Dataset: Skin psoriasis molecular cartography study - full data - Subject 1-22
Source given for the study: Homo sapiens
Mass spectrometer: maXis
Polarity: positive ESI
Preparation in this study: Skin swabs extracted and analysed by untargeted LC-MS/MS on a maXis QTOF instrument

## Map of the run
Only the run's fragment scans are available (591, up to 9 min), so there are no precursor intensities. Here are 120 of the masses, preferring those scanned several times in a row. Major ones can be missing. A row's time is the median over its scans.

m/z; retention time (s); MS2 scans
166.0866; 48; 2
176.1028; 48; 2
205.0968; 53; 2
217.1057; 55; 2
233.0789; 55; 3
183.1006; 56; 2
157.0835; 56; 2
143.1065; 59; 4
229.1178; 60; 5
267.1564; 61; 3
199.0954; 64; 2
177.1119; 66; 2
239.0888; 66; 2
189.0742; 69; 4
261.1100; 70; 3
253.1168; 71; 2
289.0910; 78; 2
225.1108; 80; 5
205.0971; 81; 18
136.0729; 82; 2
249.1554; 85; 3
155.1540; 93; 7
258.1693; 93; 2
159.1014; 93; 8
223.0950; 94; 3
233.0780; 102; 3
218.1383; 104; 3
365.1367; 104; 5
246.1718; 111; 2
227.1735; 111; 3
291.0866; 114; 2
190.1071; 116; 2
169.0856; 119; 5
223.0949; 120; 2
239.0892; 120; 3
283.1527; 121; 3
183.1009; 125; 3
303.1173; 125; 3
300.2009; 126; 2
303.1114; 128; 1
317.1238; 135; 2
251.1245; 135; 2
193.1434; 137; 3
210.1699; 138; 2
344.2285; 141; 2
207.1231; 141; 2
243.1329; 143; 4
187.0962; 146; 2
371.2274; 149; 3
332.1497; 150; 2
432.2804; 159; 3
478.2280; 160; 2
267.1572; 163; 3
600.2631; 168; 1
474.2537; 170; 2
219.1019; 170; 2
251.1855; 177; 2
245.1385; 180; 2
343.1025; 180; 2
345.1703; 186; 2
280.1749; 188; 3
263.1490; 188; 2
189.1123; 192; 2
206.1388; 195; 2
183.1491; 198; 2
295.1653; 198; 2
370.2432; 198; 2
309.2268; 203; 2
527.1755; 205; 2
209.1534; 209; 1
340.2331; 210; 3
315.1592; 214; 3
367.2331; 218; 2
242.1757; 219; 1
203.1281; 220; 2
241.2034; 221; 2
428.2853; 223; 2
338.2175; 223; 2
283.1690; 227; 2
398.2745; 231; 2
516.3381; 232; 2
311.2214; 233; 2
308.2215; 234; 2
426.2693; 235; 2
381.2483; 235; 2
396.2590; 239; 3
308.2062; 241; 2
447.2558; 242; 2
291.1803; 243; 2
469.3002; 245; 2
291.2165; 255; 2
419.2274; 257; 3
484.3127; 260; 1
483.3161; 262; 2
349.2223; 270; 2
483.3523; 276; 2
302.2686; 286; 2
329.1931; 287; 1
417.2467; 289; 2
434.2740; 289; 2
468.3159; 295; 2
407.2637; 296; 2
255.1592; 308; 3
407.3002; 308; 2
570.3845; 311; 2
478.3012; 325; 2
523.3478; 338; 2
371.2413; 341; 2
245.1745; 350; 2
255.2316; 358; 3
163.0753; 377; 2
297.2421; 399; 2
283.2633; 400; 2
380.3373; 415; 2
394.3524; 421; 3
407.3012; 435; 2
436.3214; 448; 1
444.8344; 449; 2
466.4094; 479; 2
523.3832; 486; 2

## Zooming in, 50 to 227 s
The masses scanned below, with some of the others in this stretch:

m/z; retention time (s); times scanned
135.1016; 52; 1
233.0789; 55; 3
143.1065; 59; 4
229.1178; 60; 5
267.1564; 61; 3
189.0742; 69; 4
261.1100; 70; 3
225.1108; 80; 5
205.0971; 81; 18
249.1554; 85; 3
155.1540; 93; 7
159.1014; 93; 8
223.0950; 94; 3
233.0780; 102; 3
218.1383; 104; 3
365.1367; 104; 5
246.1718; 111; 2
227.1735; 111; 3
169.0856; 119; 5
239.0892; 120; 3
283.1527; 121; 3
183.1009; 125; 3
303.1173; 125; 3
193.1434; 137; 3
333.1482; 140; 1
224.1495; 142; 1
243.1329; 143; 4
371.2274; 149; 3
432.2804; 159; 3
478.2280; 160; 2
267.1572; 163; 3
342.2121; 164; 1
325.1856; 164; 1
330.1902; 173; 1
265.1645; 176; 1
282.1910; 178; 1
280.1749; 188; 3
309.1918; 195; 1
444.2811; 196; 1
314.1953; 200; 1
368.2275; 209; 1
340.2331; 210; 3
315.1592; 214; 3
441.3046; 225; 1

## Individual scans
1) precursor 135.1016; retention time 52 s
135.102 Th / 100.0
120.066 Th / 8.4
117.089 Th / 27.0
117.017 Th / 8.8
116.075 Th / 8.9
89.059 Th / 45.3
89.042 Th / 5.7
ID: Ion C6H15O3+, likely [M+H]+ of C6H14O3; structure open.

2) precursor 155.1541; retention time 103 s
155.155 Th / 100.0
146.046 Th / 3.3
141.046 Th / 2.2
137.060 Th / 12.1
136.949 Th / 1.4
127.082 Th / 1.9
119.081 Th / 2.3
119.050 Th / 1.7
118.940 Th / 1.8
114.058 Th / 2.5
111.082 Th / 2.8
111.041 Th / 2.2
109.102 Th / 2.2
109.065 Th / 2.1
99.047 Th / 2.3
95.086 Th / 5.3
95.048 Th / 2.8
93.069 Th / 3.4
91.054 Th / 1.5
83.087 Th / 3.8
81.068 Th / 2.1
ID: Small ions: 95.086 C7H11+. No confident formula. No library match.

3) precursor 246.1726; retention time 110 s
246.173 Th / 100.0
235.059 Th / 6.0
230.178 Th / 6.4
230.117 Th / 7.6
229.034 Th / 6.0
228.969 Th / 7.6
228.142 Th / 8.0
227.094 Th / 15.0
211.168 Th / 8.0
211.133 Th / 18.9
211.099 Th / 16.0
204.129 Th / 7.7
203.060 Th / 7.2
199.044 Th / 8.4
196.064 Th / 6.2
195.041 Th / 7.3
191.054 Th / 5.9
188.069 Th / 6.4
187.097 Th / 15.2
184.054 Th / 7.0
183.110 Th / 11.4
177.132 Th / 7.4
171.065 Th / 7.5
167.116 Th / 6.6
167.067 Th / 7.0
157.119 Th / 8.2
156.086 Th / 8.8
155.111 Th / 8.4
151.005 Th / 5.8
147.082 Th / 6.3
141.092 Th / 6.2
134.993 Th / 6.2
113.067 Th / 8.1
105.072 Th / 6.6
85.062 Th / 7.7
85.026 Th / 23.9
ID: Small ions: 141.092 C8H13O2+. No confident formula. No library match.

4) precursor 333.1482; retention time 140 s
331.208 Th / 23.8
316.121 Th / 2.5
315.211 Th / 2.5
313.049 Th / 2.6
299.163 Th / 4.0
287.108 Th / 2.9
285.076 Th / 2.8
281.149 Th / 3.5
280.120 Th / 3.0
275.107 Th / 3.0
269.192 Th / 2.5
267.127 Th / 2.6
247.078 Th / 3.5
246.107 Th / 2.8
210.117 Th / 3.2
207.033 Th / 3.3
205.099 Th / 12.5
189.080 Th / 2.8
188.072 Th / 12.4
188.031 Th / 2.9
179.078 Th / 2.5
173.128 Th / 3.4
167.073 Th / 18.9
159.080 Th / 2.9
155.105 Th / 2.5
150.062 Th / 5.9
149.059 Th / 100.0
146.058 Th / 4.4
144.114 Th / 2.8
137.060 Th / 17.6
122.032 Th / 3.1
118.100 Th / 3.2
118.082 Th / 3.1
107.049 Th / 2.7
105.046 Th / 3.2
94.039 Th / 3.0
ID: Tentative formulas, best first: C14H25N2O5S+, score 0.35. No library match.

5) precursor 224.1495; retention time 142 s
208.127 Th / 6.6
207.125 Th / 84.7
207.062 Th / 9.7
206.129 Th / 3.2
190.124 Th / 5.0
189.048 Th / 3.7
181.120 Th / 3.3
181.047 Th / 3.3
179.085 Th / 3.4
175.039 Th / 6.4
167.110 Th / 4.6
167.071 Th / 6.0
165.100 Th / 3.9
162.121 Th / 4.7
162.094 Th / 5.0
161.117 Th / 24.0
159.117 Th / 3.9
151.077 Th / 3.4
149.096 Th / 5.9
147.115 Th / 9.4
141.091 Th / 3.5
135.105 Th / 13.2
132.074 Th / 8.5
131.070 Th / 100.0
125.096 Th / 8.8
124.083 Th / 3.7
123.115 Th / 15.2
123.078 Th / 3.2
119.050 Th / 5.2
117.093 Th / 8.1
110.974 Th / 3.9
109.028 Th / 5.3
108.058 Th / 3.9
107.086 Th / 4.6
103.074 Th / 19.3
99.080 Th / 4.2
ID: Ion formula probably C9H22NO5+. This ion alone may not settle the call. Confidence 0.78.
Peak assignments: 99.080 C6H11O+ | 103.074 C5H11O2+ | 107.086 C8H11+ | 109.028 C6H5O2+ | 119.050 C8H7O+ | 125.096 C8H13O+ | 131.070 C6H11O3+ | 161.117 C8H17O3+ (loss of CH5NO2)

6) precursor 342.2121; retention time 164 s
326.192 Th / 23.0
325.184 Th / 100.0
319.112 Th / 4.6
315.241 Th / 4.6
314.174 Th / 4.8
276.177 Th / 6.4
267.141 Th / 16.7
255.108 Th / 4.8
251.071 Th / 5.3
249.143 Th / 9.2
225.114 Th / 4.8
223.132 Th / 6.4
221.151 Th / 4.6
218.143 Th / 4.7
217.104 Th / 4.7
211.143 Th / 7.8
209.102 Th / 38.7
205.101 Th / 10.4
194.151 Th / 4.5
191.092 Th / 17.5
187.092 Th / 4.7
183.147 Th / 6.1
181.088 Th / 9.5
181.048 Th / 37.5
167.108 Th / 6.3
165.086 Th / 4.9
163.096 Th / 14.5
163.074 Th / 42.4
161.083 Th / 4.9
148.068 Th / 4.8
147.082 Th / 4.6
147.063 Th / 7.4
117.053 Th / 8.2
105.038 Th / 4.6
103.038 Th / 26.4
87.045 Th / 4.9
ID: Losses from the precursor: NH3 to 325.184. Small ions: 103.038 C4H7O3+. No confident formula. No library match.

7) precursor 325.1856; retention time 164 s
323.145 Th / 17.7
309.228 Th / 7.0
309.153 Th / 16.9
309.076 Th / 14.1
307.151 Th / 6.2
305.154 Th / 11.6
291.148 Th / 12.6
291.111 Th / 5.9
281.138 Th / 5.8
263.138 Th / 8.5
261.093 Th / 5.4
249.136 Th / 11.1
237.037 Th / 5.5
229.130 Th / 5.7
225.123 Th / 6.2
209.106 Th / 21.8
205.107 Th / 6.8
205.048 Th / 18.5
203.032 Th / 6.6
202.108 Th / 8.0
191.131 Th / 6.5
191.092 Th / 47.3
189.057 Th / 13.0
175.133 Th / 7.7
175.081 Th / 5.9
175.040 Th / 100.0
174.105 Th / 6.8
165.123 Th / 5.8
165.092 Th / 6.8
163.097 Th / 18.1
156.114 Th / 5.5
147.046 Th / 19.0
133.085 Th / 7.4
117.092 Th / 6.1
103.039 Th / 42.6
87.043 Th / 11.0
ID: Small ions: 165.123 C6H17N2O3+, 103.039 C4H7O3+, 87.043 C4H7O2+. No confident formula. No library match.

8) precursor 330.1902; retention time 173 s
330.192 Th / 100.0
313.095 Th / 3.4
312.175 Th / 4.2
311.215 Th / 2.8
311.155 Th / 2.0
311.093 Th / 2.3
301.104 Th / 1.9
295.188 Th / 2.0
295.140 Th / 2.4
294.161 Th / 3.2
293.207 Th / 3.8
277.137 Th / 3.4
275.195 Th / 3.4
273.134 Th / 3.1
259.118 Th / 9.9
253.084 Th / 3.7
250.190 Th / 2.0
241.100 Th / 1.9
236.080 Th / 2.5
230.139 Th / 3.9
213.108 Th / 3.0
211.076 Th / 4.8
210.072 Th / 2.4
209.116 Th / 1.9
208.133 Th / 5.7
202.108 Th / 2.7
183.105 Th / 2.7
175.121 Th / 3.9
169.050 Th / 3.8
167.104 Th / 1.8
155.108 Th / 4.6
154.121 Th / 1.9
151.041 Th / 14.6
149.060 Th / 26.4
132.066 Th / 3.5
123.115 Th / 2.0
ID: Ion formula C16H28NO6+; adduct and structure open. A better scan would help confirm this. Confidence 0.95.
Peak assignments: 132.066 C5H10NO3+ | 149.060 C9H9O2+ | 169.050 C8H9O4+ | 183.105 C13H13N+• | 202.108 C9H16NO4+ | 208.133 C12H18NO2+ | 209.116 C12H17O3+ | 230.139 C11H20NO4+ | 259.118 C12H19O6+ (loss of C4H9N) | 273.134 C13H21O6+ (loss of C3H7N) | 330.192 C16H28NO6+ precursor

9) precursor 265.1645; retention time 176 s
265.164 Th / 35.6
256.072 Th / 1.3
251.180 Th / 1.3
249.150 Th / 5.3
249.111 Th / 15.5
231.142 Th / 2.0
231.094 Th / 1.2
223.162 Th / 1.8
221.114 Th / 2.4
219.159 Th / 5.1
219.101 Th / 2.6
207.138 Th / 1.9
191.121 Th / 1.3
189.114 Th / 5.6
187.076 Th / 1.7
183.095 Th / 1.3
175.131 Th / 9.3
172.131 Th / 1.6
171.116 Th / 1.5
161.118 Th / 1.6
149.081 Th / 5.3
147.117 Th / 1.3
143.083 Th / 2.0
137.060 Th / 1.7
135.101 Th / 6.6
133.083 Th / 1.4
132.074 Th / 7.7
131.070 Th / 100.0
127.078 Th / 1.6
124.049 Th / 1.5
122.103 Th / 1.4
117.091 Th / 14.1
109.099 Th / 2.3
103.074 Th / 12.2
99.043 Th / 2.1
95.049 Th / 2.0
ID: Ion formula probably C12H25O6+. Confidence 0.61.
Candidates for C12H24O6 [M+H]+, with the chance of each: CC(O)COC(C)COC(C)COC(C)C(=O)O (in silico) (0.09) | 2-[2-(2-hydroxypropoxy)propoxy]propyl 2-hydroxypropanoate, CC(O)COC(C)COC(C)COC(=O)C(C)O (0.07) | 18-Crown-6, C1COCCOCCOCCOCCOCCO1 (0.03) | none of these (0.81)
Peak assignments: 117.091 C6H13O2+ | 131.070 C6H11O3+ | 135.101 C6H15O3+ | 149.081 C6H13O4+ | 175.131 C9H19O3+ (loss of C3H6O3) | 219.159 C11H23O4+ (loss of CH2O2) | 265.164 C12H25O6+ precursor

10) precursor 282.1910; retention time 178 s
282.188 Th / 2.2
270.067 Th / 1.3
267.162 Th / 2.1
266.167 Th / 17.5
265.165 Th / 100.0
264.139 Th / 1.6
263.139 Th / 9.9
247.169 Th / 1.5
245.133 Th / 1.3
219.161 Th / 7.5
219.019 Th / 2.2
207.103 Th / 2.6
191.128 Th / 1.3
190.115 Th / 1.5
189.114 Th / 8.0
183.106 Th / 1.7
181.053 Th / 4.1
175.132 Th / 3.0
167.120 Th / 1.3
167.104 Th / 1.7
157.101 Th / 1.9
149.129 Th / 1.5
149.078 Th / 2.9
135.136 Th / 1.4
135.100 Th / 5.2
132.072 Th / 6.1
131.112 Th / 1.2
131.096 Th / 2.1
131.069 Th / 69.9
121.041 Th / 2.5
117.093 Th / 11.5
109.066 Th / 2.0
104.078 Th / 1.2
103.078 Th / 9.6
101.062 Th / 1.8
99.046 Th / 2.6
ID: Losses from the precursor: NH3 to 265.165. Tentative formulas, best first: C12H28NO6+, score 0.60. Top candidate: [M+NH4]+ of C12H24O6. Assuming C12H28NO6+: fragment formulas: 265.165 C12H25O6+, 131.069 C6H11O3+. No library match.

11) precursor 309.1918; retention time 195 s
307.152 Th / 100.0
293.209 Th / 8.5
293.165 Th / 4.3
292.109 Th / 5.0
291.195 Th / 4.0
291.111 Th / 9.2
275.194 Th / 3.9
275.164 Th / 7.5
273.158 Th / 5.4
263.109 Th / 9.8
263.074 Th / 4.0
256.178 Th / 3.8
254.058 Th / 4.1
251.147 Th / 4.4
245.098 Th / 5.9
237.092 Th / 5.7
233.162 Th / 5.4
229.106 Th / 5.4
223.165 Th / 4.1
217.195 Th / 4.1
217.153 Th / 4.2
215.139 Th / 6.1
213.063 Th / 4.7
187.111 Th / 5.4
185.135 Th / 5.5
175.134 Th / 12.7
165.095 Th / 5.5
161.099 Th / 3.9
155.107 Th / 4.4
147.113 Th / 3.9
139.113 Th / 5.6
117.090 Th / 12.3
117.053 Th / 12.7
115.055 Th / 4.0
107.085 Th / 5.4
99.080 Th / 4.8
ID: Ion formula probably C14H29O7+. A better scan would help confirm this.

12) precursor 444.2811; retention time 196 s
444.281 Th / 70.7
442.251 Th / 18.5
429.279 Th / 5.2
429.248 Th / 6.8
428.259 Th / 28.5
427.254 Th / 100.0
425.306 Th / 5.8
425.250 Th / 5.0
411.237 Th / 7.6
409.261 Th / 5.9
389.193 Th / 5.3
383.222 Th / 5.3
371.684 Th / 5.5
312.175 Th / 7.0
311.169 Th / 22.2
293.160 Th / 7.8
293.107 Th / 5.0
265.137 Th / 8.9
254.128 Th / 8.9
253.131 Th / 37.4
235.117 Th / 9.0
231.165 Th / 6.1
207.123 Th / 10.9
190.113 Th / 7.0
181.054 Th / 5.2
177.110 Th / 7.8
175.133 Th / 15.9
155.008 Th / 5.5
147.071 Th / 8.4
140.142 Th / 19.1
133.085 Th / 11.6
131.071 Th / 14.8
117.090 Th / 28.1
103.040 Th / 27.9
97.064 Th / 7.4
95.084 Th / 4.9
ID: Losses from the precursor: NH3 to 427.254. Small ions: 140.142 C9H18N+. No confident formula. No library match.

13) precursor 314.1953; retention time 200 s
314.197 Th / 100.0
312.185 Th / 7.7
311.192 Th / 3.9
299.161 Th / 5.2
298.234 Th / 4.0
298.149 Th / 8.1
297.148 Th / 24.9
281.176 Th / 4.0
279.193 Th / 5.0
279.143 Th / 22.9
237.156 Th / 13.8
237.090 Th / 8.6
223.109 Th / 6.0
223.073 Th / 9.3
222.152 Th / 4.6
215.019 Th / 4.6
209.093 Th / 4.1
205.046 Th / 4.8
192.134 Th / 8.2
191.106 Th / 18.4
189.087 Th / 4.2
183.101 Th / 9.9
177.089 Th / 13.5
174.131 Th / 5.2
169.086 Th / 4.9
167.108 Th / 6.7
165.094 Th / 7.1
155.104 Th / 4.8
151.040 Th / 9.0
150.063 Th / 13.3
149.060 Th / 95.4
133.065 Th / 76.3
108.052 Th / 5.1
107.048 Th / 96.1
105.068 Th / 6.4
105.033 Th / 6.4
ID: Tentative formulas, best first: C16H28NO5+, score 0.62. Assuming C16H28NO5+: fragments: 183.101 C10H15O3+, 169.086 C9H13O3+, 151.040 C8H7O3+, 149.060 C9H9O2+, 133.065 C9H9O+, 107.048 C7H7O+, 105.033 C7H5O+. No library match.

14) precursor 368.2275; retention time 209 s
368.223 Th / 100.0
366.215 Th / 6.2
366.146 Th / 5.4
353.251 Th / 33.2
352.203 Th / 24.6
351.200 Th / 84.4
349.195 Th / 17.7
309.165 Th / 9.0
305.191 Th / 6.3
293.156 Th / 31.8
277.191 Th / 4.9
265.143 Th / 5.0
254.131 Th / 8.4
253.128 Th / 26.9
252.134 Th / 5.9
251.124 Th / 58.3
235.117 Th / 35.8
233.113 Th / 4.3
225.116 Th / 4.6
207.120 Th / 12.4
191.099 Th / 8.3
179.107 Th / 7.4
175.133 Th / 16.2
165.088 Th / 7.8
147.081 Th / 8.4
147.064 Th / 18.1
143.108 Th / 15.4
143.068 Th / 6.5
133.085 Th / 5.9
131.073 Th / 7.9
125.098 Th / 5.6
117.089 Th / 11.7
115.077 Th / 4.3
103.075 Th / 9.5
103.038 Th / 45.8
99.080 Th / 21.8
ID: Losses from the precursor: NH3 to 351.200. Small ions: 103.038 C4H7O3+. No confident formula. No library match.

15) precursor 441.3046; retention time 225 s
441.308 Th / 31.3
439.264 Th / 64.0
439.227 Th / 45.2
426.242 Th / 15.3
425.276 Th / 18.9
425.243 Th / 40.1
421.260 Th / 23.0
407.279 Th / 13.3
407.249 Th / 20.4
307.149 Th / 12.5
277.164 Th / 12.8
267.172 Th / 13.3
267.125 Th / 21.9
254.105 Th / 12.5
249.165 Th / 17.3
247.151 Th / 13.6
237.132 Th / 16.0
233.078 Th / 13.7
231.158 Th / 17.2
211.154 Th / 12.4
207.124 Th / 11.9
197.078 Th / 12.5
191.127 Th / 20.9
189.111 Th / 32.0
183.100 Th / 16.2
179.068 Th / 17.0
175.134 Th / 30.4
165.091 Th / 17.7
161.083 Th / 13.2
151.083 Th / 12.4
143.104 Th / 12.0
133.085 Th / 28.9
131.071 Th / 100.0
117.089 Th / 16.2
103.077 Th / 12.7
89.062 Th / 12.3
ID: Small ions: 131.071 C6H11O3+, 103.077 C5H11O2+. No confident formula. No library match.

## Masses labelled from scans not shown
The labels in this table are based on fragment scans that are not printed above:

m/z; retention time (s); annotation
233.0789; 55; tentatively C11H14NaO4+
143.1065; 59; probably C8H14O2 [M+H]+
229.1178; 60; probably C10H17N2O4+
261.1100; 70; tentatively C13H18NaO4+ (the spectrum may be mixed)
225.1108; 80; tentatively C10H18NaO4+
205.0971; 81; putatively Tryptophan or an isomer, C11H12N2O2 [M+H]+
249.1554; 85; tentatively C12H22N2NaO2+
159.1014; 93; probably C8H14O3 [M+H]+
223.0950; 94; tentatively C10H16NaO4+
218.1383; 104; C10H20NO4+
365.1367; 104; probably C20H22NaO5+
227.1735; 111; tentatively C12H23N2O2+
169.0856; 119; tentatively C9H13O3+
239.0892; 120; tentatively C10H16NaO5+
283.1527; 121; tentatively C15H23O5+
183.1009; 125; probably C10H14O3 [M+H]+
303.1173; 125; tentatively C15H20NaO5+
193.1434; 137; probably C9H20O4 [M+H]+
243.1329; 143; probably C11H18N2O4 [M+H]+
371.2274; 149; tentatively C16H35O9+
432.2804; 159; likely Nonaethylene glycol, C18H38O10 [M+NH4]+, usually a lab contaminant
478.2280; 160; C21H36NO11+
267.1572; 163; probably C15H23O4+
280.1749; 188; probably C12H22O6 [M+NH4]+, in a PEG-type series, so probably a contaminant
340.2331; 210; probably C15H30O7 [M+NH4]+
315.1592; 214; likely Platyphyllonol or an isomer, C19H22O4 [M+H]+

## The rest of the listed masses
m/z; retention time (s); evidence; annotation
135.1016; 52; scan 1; probably C6H14O3 [M+H]+
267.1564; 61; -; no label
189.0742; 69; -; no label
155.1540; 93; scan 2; no label
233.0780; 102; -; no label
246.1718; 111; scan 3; no label
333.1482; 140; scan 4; no label
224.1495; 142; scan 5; tentatively C9H22NO5+
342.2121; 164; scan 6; no label
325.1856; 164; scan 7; no label
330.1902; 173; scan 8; probably C16H28NO6+
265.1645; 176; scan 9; tentatively C12H25O6+
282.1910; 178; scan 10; no label
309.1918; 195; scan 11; tentatively C14H29O7+
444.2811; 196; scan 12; no label
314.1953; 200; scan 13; no label
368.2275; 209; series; likely a PEG-type polymer or detergent, one of a series 44.026 Da apart in neutral mass
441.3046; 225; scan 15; no label